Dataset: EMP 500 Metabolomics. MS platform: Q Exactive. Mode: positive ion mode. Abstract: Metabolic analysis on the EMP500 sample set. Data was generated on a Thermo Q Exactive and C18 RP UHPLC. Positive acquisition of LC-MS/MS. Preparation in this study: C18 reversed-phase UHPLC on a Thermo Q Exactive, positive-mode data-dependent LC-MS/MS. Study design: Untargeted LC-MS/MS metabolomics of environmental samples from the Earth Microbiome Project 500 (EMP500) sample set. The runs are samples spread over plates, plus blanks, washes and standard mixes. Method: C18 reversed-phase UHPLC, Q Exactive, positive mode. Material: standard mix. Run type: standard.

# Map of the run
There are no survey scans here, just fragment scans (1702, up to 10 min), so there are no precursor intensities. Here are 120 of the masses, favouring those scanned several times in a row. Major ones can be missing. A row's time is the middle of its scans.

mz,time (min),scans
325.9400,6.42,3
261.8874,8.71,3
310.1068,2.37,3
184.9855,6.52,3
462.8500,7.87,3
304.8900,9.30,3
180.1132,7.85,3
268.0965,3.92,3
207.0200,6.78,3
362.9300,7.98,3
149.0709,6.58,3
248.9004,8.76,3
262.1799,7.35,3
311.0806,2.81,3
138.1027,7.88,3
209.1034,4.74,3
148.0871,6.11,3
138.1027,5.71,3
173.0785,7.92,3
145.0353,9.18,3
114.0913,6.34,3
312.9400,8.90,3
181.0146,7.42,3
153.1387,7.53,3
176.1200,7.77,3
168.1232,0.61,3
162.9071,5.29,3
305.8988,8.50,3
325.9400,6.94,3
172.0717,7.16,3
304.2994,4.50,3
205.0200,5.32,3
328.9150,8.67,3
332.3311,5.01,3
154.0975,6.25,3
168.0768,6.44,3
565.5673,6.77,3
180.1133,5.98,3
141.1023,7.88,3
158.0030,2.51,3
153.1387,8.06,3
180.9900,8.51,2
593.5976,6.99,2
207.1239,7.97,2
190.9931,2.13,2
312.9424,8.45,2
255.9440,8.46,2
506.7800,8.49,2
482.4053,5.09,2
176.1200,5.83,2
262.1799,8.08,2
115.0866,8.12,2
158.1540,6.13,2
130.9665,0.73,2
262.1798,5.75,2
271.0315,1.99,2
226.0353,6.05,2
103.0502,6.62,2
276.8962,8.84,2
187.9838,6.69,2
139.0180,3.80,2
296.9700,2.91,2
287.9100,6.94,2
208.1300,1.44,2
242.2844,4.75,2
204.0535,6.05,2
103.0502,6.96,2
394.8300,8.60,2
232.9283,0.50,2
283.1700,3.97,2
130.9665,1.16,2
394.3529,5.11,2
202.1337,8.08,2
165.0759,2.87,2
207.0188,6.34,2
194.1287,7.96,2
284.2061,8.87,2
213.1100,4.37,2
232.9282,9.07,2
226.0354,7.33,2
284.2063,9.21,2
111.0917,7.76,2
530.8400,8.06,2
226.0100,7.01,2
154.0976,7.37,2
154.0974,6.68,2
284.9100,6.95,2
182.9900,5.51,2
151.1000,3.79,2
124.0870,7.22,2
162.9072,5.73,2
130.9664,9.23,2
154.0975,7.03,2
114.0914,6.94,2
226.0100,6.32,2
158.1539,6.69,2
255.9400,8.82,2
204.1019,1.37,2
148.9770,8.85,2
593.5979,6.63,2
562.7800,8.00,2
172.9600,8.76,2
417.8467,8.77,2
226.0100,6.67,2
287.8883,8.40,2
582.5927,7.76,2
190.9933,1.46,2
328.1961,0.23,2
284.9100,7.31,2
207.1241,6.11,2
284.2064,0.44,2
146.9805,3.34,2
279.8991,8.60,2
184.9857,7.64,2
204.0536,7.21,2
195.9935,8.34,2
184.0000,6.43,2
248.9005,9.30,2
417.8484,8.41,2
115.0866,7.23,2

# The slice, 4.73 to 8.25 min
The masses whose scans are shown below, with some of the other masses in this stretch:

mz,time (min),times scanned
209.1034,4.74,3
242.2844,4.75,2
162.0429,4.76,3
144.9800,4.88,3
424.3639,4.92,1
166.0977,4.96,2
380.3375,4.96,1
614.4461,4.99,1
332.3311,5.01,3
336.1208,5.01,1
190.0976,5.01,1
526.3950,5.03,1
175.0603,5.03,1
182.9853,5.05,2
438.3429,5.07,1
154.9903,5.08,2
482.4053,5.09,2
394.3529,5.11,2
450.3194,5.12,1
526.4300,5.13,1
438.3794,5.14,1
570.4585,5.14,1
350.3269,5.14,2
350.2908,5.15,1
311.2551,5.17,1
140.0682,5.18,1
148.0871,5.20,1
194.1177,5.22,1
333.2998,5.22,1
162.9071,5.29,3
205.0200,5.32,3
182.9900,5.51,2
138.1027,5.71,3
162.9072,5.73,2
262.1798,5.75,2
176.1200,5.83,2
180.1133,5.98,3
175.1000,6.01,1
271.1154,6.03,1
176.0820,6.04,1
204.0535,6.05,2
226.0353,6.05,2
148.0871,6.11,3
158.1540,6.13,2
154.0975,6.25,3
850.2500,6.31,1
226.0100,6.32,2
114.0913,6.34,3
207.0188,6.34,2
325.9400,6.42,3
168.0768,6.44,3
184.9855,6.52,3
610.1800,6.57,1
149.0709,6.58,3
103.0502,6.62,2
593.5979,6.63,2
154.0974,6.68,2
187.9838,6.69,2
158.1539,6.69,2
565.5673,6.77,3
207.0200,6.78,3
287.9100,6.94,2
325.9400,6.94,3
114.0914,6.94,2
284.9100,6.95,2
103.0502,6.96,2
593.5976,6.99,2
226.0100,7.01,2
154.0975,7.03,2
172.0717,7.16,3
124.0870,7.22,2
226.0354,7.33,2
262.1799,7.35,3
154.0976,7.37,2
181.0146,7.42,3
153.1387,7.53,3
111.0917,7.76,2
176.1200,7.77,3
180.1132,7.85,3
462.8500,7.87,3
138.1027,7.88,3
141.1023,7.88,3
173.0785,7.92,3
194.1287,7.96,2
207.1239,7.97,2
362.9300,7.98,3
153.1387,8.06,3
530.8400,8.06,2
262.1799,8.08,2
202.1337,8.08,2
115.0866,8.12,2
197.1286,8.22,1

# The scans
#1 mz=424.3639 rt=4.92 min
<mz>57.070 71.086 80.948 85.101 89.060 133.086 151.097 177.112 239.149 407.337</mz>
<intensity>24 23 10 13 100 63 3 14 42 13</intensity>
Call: [M+NH4]+ of C22H46O6; a weak lead is Laureth-5, CCCCCCCCCCCCOCCOCCOCCOCCOCCO or something close to it. Likely class: Organooxygen compounds.
Peak formulas, by exact mass: m/z 407.337 C22H47O6+ (loss of NH3); m/z 239.149 C10H23O6+; m/z 85.101 C6H13+; m/z 71.086 C5H11+; m/z 57.070 C4H9+

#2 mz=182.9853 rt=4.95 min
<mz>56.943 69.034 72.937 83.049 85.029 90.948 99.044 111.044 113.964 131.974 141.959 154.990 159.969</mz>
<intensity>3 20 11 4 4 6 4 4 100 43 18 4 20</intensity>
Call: Likely inorganic or metal-containing ion.

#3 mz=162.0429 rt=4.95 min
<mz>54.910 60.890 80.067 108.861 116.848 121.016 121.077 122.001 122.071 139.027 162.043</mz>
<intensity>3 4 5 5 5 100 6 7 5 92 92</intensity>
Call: Likely calcium adduct ion: CaC2H10N4O2+.

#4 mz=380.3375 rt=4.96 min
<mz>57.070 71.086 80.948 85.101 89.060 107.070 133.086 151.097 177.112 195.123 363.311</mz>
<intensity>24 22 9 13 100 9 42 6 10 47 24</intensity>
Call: Likely 3,6,9,12-Tetraoxatetracosan-1-ol, CCCCCCCCCCCCOCCOCCOCCOCCO or a close isomer (C20H42O5, [M+NH4]+). Likely class: Organooxygen compounds.
Peak formulas, by exact mass: m/z 363.311 C20H43O5+ (loss of NH3); m/z 195.123 C8H19O5+; m/z 151.097 C6H15O4+; m/z 107.070 C4H11O3+; m/z 85.101 C6H13+; m/z 71.086 C5H11+; m/z 57.070 C4H9+

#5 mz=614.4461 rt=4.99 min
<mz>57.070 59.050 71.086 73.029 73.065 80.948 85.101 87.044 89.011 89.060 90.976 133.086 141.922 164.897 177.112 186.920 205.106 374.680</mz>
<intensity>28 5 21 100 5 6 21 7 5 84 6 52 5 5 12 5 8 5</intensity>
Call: Best ion formula, uncertain: C30H64NO11+. The call may need more than this one scan.
Peak formulas, by exact mass: m/z 205.106 C9H17O5+; m/z 177.112 C8H17O4+; m/z 133.086 C6H13O3+; m/z 89.060 C4H9O2+; m/z 87.044 C4H7O2+; m/z 85.101 C6H13+; m/z 73.065 C4H9O+; m/z 73.029 C3H5O2+; m/z 71.086 C5H11+; m/z 59.050 C3H7O+; m/z 57.070 C4H9+

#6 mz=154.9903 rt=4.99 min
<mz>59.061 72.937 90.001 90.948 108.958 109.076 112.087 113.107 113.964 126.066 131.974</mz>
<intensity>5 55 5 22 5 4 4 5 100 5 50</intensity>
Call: Likely inorganic or metal-containing ion.

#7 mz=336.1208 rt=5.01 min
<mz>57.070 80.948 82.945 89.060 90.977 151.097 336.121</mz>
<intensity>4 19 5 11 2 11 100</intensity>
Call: Ion formula C18H19NNaO4+; adduct and structure open. Another ion of the same compound would help confirm this.

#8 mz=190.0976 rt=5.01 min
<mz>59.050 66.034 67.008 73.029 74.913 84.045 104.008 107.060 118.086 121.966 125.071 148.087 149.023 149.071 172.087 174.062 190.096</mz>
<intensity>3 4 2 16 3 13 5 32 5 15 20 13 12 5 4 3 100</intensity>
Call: Precursor loses H2O to 172.087, C2H2O to 148.087. Low-mass fragments fit 107.060 C6H7N2+, 84.045 C4H6NO+, 66.034 C4H4N+, 59.050 C3H7O+. Possible markers: 84.045 (glutamate or glutamine fragment). No confident formula. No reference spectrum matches.

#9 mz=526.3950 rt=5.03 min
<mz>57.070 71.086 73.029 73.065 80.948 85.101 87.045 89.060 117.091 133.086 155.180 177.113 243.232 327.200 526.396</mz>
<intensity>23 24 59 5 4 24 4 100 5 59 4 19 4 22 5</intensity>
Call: Likely formula C26H52O9 ([M+NH4]+, ion C26H56NO9+). This scan alone may not settle the call.
Structure candidates for C26H52O9 [M+NH4]+, most likely first: CCCCCCCCCCCOCCOCCOCCOCCOCCOCCOCCOC=O (in silico) 8%; CCCCCCCCCCCC(=O)OCCOCCOCCOCCOCCOCCOCCO 5%; not listed 87%
Peak formulas, by exact mass: m/z 526.396 C26H56NO9+ (precursor); m/z 327.200 C14H31O8+; m/z 177.113 C8H17O4+; m/z 133.086 C6H13O3+; m/z 117.091 C6H13O2+; m/z 89.060 C4H9O2+; m/z 85.101 C6H13+; m/z 73.065 C4H9O+; m/z 73.029 C3H5O2+; m/z 71.086 C5H11+; m/z 57.070 C4H9+

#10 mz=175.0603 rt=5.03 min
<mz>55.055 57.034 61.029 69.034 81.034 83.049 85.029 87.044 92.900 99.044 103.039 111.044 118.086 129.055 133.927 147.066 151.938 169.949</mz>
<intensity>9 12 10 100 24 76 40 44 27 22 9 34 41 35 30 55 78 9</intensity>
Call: Likely formula C7H10O5 ([M+H]+, ion C7H11O5+).
Structure candidates, most likely first: O=COC1COC2C(O)COC12 as [M+H]+ 41%; [2-(3,4-dihydroxyoxolan-2-yl)-2-hydroxyethyl] formate, O=COCC(O)C1OCC(O)C1O as [M+H-H2O]+ 6%; 3,5,10,11-tetraoxatricyclo[6.2.1.02,6]undecan-7-ol, OC1C2COC(O2)C2OCOC12 as [M+H]+ 6%; not listed 47%
Peak formulas, by exact mass: m/z 147.066 C6H11O4+ (loss of CO); m/z 129.055 C6H9O3+ (loss of CH2O2); m/z 111.044 C6H7O2+ (loss of CH2O2 + H2O); m/z 103.039 C4H7O3+ (loss of C3H4O2); m/z 99.044 C5H7O2+ (loss of C2H4O3); m/z 87.044 C4H7O2+ (loss of C3H4O3); m/z 85.029 C4H5O2+ (loss of C3H6O3); m/z 83.049 C5H7O+ (loss of C2H4O4); m/z 81.034 C5H5O+ (loss of C2H6O4); m/z 69.034 C4H5O+; m/z 61.029 C2H5O2+; m/z 57.034 C3H5O+; m/z 55.055 C4H7+

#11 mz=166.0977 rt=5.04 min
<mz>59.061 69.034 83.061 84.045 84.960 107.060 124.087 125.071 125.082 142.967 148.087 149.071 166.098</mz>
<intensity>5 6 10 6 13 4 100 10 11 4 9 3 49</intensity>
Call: Likely formula C8H11N3O ([M+H]+, ion C8H12N3O+).
Structure candidates for C8H11N3O [M+H]+, most likely first: N-(2,5-dimethylpyrimidin-4-yl)acetamide, CC(=O)Nc1nc(C)ncc1C (in silico) 9%; CC(=O)Nc1cnc(C)nc1C (in silico) 4%; CC(=O)Nc1nc(C)cnc1C (in silico) 4%; not listed 83%
Peak formulas, by exact mass: m/z 166.098 C8H12N3O+ (precursor); m/z 148.087 C8H10N3+ (loss of H2O); m/z 125.071 C6H9N2O+ (loss of C2H3N); m/z 124.087 C6H10N3+ (loss of C2H2O); m/z 107.060 C6H7N2+ (loss of C2H5NO); m/z 84.045 C4H6NO+ (loss of C4H6N2); m/z 83.061 C4H7N2+ (loss of C4H5NO); m/z 69.034 C4H5O+ (loss of C4H7N3); m/z 59.061 C2H7N2+

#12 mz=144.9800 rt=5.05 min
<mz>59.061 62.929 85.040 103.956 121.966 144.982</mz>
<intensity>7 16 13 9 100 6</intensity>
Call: Likely inorganic or metal-containing ion. This scan alone may not settle the call.

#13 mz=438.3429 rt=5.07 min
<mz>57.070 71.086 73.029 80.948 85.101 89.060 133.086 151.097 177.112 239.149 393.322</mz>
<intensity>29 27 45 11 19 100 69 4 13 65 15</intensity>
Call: Likely formula C22H44O7 ([M+NH4]+, ion C22H48NO7+). Likely class: Carboxylic acids and derivatives.
Peak formulas, by exact mass: m/z 393.322 C21H45O6+ (loss of CH3NO); m/z 239.149 C10H23O6+; m/z 177.112 C8H17O4+; m/z 133.086 C6H13O3+; m/z 89.060 C4H9O2+; m/z 85.101 C6H13+; m/z 73.029 C3H5O2+; m/z 71.086 C5H11+; m/z 57.070 C4H9+

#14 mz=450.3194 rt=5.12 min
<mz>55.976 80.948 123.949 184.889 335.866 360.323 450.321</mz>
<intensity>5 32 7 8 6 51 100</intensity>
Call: Best ion formula, uncertain: C26H44NO5+. This scan alone may not settle the call.

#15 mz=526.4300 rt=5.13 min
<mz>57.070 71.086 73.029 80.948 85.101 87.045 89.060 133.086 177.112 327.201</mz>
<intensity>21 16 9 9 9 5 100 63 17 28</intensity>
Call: Likely CCCCCCCCCCCCCOCCOCCOCCOCCOCCOCCOCCO or a close isomer (C27H56O8, [M+NH4]+). Likely class: Organooxygen compounds.
Peak formulas, by exact mass: m/z 327.201 C14H31O8+; m/z 87.045 C4H7O2+; m/z 85.101 C6H13+; m/z 73.029 C3H5O2+; m/z 71.086 C5H11+; m/z 57.070 C4H9+

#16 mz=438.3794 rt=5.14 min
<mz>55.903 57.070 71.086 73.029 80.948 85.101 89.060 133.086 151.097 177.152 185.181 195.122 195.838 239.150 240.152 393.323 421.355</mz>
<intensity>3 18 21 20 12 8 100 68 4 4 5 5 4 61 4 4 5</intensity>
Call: Likely formula C23H48O6 ([M+NH4]+, ion C23H52NO6+). Likely class: Organooxygen compounds.
Structure candidates for C23H48O6 [M+NH4]+, most likely first: 2-[2-[2-[2-(2-tridecoxyethoxy)ethoxy]ethoxy]ethoxy]ethanol, CCCCCCCCCCCCCOCCOCCOCCOCCOCCO 13%; CCCCCCCCCCCC(C)OCCOCCOCCOCCOCCO (in silico) 8%; CCCCCCCC(CCCCC)OCCOCCOCCOCCOCCO 3%; not listed 76%
Peak formulas, by exact mass: m/z 421.355 C23H49O6+ (loss of NH3); m/z 393.323 C21H45O6+ (loss of C2H7N); m/z 239.150 C10H23O6+; m/z 195.122 C8H19O5+; m/z 85.101 C6H13+; m/z 73.029 C3H5O2+; m/z 71.086 C5H11+; m/z 57.070 C4H9+

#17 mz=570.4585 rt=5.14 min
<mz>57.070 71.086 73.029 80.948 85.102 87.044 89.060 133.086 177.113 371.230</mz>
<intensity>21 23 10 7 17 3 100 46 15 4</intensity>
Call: [M+NH4]+ of C29H60O9; a weak lead is CCCCCCCCCCCCCOCCOCCOCCOCCOCCOCCOCCOCCO or something close to it. Likely class: Organooxygen compounds.
Peak formulas, by exact mass: m/z 177.113 C8H17O4+; m/z 133.086 C6H13O3+; m/z 89.060 C4H9O2+; m/z 85.102 C6H13+; m/z 73.029 C3H5O2+; m/z 71.086 C5H11+; m/z 57.070 C4H9+

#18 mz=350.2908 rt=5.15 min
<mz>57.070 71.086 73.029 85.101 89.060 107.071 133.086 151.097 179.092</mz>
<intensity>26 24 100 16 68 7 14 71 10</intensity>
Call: Likely formula C18H36O5 ([M+NH4]+, ion C18H40NO5+). Likely class: Carboxylic acids and derivatives.
Structure candidates for C18H36O5 [M+NH4]+, most likely first: CCCCCCCCCCCOCCOCCOCCOC=O (in silico) 19%; not listed 81%
Peak formulas, by exact mass: m/z 179.092 C7H15O5+; m/z 151.097 C6H15O4+; m/z 107.071 C4H11O3+; m/z 85.101 C6H13+; m/z 73.029 C3H5O2+; m/z 71.086 C5H11+; m/z 57.070 C4H9+

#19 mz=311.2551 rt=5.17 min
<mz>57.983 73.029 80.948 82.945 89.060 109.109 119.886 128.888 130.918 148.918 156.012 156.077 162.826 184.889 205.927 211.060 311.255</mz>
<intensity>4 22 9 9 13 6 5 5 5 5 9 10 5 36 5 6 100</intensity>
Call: Best ion formula, uncertain: C17H36NaO3+. Another ion of the same compound would help confirm this.

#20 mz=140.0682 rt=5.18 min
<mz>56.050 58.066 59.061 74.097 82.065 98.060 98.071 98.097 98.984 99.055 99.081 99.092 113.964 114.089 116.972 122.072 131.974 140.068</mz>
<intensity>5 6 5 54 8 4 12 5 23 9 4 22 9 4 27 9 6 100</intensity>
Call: Low-mass fragments fit 99.055 C4H7N2O+, 58.066 C3H8N+, 56.050 C3H6N+. No confident formula. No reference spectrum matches.

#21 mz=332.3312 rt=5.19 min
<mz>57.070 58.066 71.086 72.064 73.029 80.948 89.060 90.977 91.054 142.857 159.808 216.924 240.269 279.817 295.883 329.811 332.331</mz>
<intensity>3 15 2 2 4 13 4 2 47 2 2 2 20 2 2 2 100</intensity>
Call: Likely Benzyl-dimethyl-tetradecylammonium, CCCCCCCCCCCCCC[N+](C)(C)Cc1ccccc1 or a close isomer (C23H42N, [M]+). Likely class: Benzene and substituted derivatives. This scan alone may not settle the call.
Peak formulas, by exact mass: m/z 332.331 C23H42N+ (precursor); m/z 240.269 C16H34N+ (loss of C7H8); m/z 91.054 C7H7+; m/z 58.066 C3H8N+; m/z 57.070 C4H9+

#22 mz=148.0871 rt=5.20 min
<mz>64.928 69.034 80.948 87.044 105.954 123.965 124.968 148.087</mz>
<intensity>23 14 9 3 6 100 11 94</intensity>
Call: Best ion formula, uncertain: C8H10N3+. This scan alone may not settle the call. Some main peaks are unassigned, so the spectrum may be mixed.

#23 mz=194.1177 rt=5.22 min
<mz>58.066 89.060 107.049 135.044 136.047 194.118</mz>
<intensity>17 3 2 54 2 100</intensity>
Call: Likely formula C11H16NO2 ([M]+, ion C11H16NO2+).
Structure candidates for C11H16NO2 [M]+, most likely first: (4-carboxyphenyl)methyl-trimethylazanium, C[N+](C)(C)Cc1ccc(C(=O)O)cc1 57%; (3-carboxyphenyl)methyl-trimethylazanium, C[N+](C)(C)Cc1cccc(C(=O)O)c1 6%; not listed 37%
Peak formulas, by exact mass: m/z 194.118 C11H16NO2+ (precursor); m/z 135.044 C8H7O2+ (loss of C3H9N); m/z 58.066 C3H8N+

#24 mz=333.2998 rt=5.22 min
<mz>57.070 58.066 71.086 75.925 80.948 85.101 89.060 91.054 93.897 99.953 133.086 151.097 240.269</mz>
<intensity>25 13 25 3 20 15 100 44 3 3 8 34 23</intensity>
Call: [M+H]+ of C19H40O4; a weak lead is 2-[2-(2-tridecoxyethoxy)ethoxy]ethanol, CCCCCCCCCCCCCOCCOCCOCCO or something close to it. Likely class: Organooxygen compounds.
Peak formulas, by exact mass: m/z 151.097 C6H15O4+; m/z 91.054 C7H7+; m/z 85.101 C6H13+; m/z 71.086 C5H11+; m/z 57.070 C4H9+

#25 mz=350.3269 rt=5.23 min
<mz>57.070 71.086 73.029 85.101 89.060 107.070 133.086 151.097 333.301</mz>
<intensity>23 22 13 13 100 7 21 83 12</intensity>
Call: Appears at about the same time as scan 24, and the two masses fit one molecule, C19H40O4, as [M+H]+ there and [M+NH4]+ here. [M+NH4]+ of C19H40O4; a weak lead is 2-[2-(2-tridecoxyethoxy)ethoxy]ethanol, CCCCCCCCCCCCCOCCOCCOCCO or something close to it. Likely class: Organooxygen compounds.
Peak formulas, by exact mass: m/z 333.301 C19H41O4+ (loss of NH3); m/z 151.097 C6H15O4+; m/z 107.070 C4H11O3+; m/z 85.101 C6H13+; m/z 73.029 C3H5O2+; m/z 71.086 C5H11+; m/z 57.070 C4H9+

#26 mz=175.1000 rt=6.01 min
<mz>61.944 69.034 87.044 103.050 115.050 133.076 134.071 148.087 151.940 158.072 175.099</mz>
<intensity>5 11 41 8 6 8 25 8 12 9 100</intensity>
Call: No confident formula. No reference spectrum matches.

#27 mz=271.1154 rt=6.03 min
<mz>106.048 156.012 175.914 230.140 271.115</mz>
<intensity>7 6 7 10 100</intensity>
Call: Likely inorganic or metal-containing ion. This scan alone may not settle the call.

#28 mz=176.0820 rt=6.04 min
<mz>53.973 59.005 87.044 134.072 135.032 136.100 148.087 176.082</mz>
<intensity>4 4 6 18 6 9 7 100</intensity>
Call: Best ion formula, uncertain: C9H10N3O+.

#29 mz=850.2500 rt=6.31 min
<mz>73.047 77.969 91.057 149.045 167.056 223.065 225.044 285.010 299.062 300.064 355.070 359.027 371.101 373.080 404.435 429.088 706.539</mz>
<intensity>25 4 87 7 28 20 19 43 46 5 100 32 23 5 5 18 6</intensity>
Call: Likely siloxane background ion.

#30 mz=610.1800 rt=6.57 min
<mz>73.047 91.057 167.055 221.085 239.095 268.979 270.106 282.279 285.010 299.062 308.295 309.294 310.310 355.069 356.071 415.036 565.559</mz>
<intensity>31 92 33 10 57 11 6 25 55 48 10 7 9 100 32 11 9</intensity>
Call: Likely siloxane background ion.

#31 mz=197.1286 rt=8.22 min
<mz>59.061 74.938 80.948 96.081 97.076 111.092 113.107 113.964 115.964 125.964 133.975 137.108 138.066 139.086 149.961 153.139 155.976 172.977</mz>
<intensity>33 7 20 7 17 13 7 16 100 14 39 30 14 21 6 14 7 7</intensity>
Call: Precursor loses CO2 to 153.139, C2H4O2 to 137.108. Low-mass fragments fit 153.139 C9H17N2+, 137.108 C8H13N2+, 113.107 C6H13N2+, 111.092 C6H11N2+, 97.076 C5H9N2+, 96.081 C6H10N+, 59.061 C2H7N2+. No confident formula. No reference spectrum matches.

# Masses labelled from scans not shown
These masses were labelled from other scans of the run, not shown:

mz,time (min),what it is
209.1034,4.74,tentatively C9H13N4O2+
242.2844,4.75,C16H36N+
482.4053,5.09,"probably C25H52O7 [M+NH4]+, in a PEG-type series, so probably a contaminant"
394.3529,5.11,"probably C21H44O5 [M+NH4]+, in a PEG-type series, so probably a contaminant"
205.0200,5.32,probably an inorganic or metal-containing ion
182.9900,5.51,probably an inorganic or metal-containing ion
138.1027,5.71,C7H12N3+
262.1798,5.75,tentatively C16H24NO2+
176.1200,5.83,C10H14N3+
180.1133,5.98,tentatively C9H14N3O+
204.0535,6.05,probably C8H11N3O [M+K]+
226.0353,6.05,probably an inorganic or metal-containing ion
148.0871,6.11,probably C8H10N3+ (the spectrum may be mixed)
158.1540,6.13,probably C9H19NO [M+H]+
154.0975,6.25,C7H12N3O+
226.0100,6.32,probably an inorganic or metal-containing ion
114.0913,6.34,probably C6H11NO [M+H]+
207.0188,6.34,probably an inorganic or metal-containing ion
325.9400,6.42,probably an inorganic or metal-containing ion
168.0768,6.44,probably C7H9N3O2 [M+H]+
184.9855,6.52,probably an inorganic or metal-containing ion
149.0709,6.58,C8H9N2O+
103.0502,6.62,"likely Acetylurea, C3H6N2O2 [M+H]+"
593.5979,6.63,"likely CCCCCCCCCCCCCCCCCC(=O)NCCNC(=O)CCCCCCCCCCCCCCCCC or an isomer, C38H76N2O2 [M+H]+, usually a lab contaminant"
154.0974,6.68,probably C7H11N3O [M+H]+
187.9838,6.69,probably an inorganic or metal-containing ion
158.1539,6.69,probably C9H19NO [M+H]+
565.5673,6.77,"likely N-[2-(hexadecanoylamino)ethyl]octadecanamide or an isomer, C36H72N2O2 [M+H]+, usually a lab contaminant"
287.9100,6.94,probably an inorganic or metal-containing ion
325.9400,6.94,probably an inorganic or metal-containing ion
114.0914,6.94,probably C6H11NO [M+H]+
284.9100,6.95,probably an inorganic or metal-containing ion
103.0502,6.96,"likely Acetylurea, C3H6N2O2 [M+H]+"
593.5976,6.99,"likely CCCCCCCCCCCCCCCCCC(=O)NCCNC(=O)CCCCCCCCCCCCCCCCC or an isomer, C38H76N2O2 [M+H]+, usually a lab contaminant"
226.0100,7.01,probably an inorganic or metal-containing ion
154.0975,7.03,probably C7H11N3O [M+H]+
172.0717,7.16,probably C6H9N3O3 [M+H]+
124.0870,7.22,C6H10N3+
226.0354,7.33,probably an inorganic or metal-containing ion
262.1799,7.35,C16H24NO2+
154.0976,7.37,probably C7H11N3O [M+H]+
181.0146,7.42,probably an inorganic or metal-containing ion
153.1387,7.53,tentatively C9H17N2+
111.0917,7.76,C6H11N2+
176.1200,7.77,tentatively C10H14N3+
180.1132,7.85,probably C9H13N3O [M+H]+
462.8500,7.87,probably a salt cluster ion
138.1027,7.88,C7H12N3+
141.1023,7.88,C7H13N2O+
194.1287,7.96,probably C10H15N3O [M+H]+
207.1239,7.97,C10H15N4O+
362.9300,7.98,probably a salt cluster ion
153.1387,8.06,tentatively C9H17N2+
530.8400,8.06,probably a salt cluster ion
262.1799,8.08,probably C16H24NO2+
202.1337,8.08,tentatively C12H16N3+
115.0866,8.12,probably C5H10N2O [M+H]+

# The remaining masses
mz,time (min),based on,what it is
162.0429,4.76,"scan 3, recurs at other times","probably a calcium adduct ion (perhaps background, or a peak's tail)"
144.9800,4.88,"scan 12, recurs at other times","probably an inorganic or metal-containing ion (perhaps background, or a peak's tail)"
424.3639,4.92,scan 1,"tentatively Laureth-5 or an isomer, C22H46O6 [M+NH4]+, usually a lab contaminant"
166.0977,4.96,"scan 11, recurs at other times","probably C8H11N3O [M+H]+ (perhaps background, or a peak's tail)"
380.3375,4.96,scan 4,"likely 3,6,9,12-Tetraoxatetracosan-1-ol or an isomer, C20H42O5 [M+NH4]+, usually a lab contaminant"
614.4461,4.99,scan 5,"tentatively C30H64NO11+, in a PEG-type series, so probably a contaminant"
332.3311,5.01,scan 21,"likely Benzyl-dimethyl-tetradecylammonium or an isomer, C23H42N [M]+, usually a lab contaminant"
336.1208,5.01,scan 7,probably C18H19NNaO4+
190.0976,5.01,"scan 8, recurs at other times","unknown (perhaps background, or a peak's tail)"
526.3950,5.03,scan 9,"probably C26H52O9 [M+NH4]+, in a PEG-type series, so probably a contaminant"
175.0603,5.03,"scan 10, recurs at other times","probably C7H10O5 [M+H]+ (perhaps background, or a peak's tail)"
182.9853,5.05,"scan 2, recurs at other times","probably an inorganic or metal-containing ion (perhaps background, or a peak's tail)"
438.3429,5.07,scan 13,"probably C22H44O7 [M+NH4]+, in a PEG-type series, so probably a contaminant"
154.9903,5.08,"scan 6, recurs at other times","probably an inorganic or metal-containing ion (perhaps background, or a peak's tail)"
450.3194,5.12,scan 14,tentatively C26H44NO5+
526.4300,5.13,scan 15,"likely CCCCCCCCCCCCCOCCOCCOCCOCCOCCOCCOCCO or an isomer, C27H56O8 [M+NH4]+, usually a lab contaminant"
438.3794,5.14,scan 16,"probably C23H48O6 [M+NH4]+, in a PEG-type series, so probably a contaminant"
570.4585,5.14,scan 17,"tentatively CCCCCCCCCCCCCOCCOCCOCCOCCOCCOCCOCCOCCO or an isomer, C29H60O9 [M+NH4]+, usually a lab contaminant"
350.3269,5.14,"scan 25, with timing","probably [M+NH4]+ of the molecule that gives 333.2998 (tentatively 2-[2-(2-tridecoxyethoxy)ethoxy]ethanol or an isomer), usually a lab contaminant"
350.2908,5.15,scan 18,"probably C18H36O5 [M+NH4]+, in a PEG-type series, so probably a contaminant"
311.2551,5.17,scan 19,tentatively C17H36NaO3+
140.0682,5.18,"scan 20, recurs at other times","unknown (perhaps background, or a peak's tail)"
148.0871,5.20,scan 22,tentatively C8H10N3+ (the spectrum may be mixed)
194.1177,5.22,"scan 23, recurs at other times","probably C11H16NO2 [M]+ (perhaps background, or a peak's tail)"
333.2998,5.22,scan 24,"tentatively 2-[2-(2-tridecoxyethoxy)ethoxy]ethanol or an isomer, C19H40O4 [M+H]+, usually a lab contaminant"
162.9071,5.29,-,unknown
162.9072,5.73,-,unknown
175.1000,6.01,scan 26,unknown
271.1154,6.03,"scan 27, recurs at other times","probably an inorganic or metal-containing ion (perhaps background, or a peak's tail)"
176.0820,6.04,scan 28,tentatively C9H10N3O+
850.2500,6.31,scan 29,probably a siloxane background ion
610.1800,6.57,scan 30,probably a siloxane background ion
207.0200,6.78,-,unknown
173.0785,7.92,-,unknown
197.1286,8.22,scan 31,unknown

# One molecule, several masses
- At 5.22 min, 2 masses probably come from one molecule, tentatively 2-[2-(2-tridecoxyethoxy)ethoxy]ethanol or an isomer (C19H40O4), usually a lab contaminant: 333.2998 [M+H]+ and 350.3269 [M+NH4]+.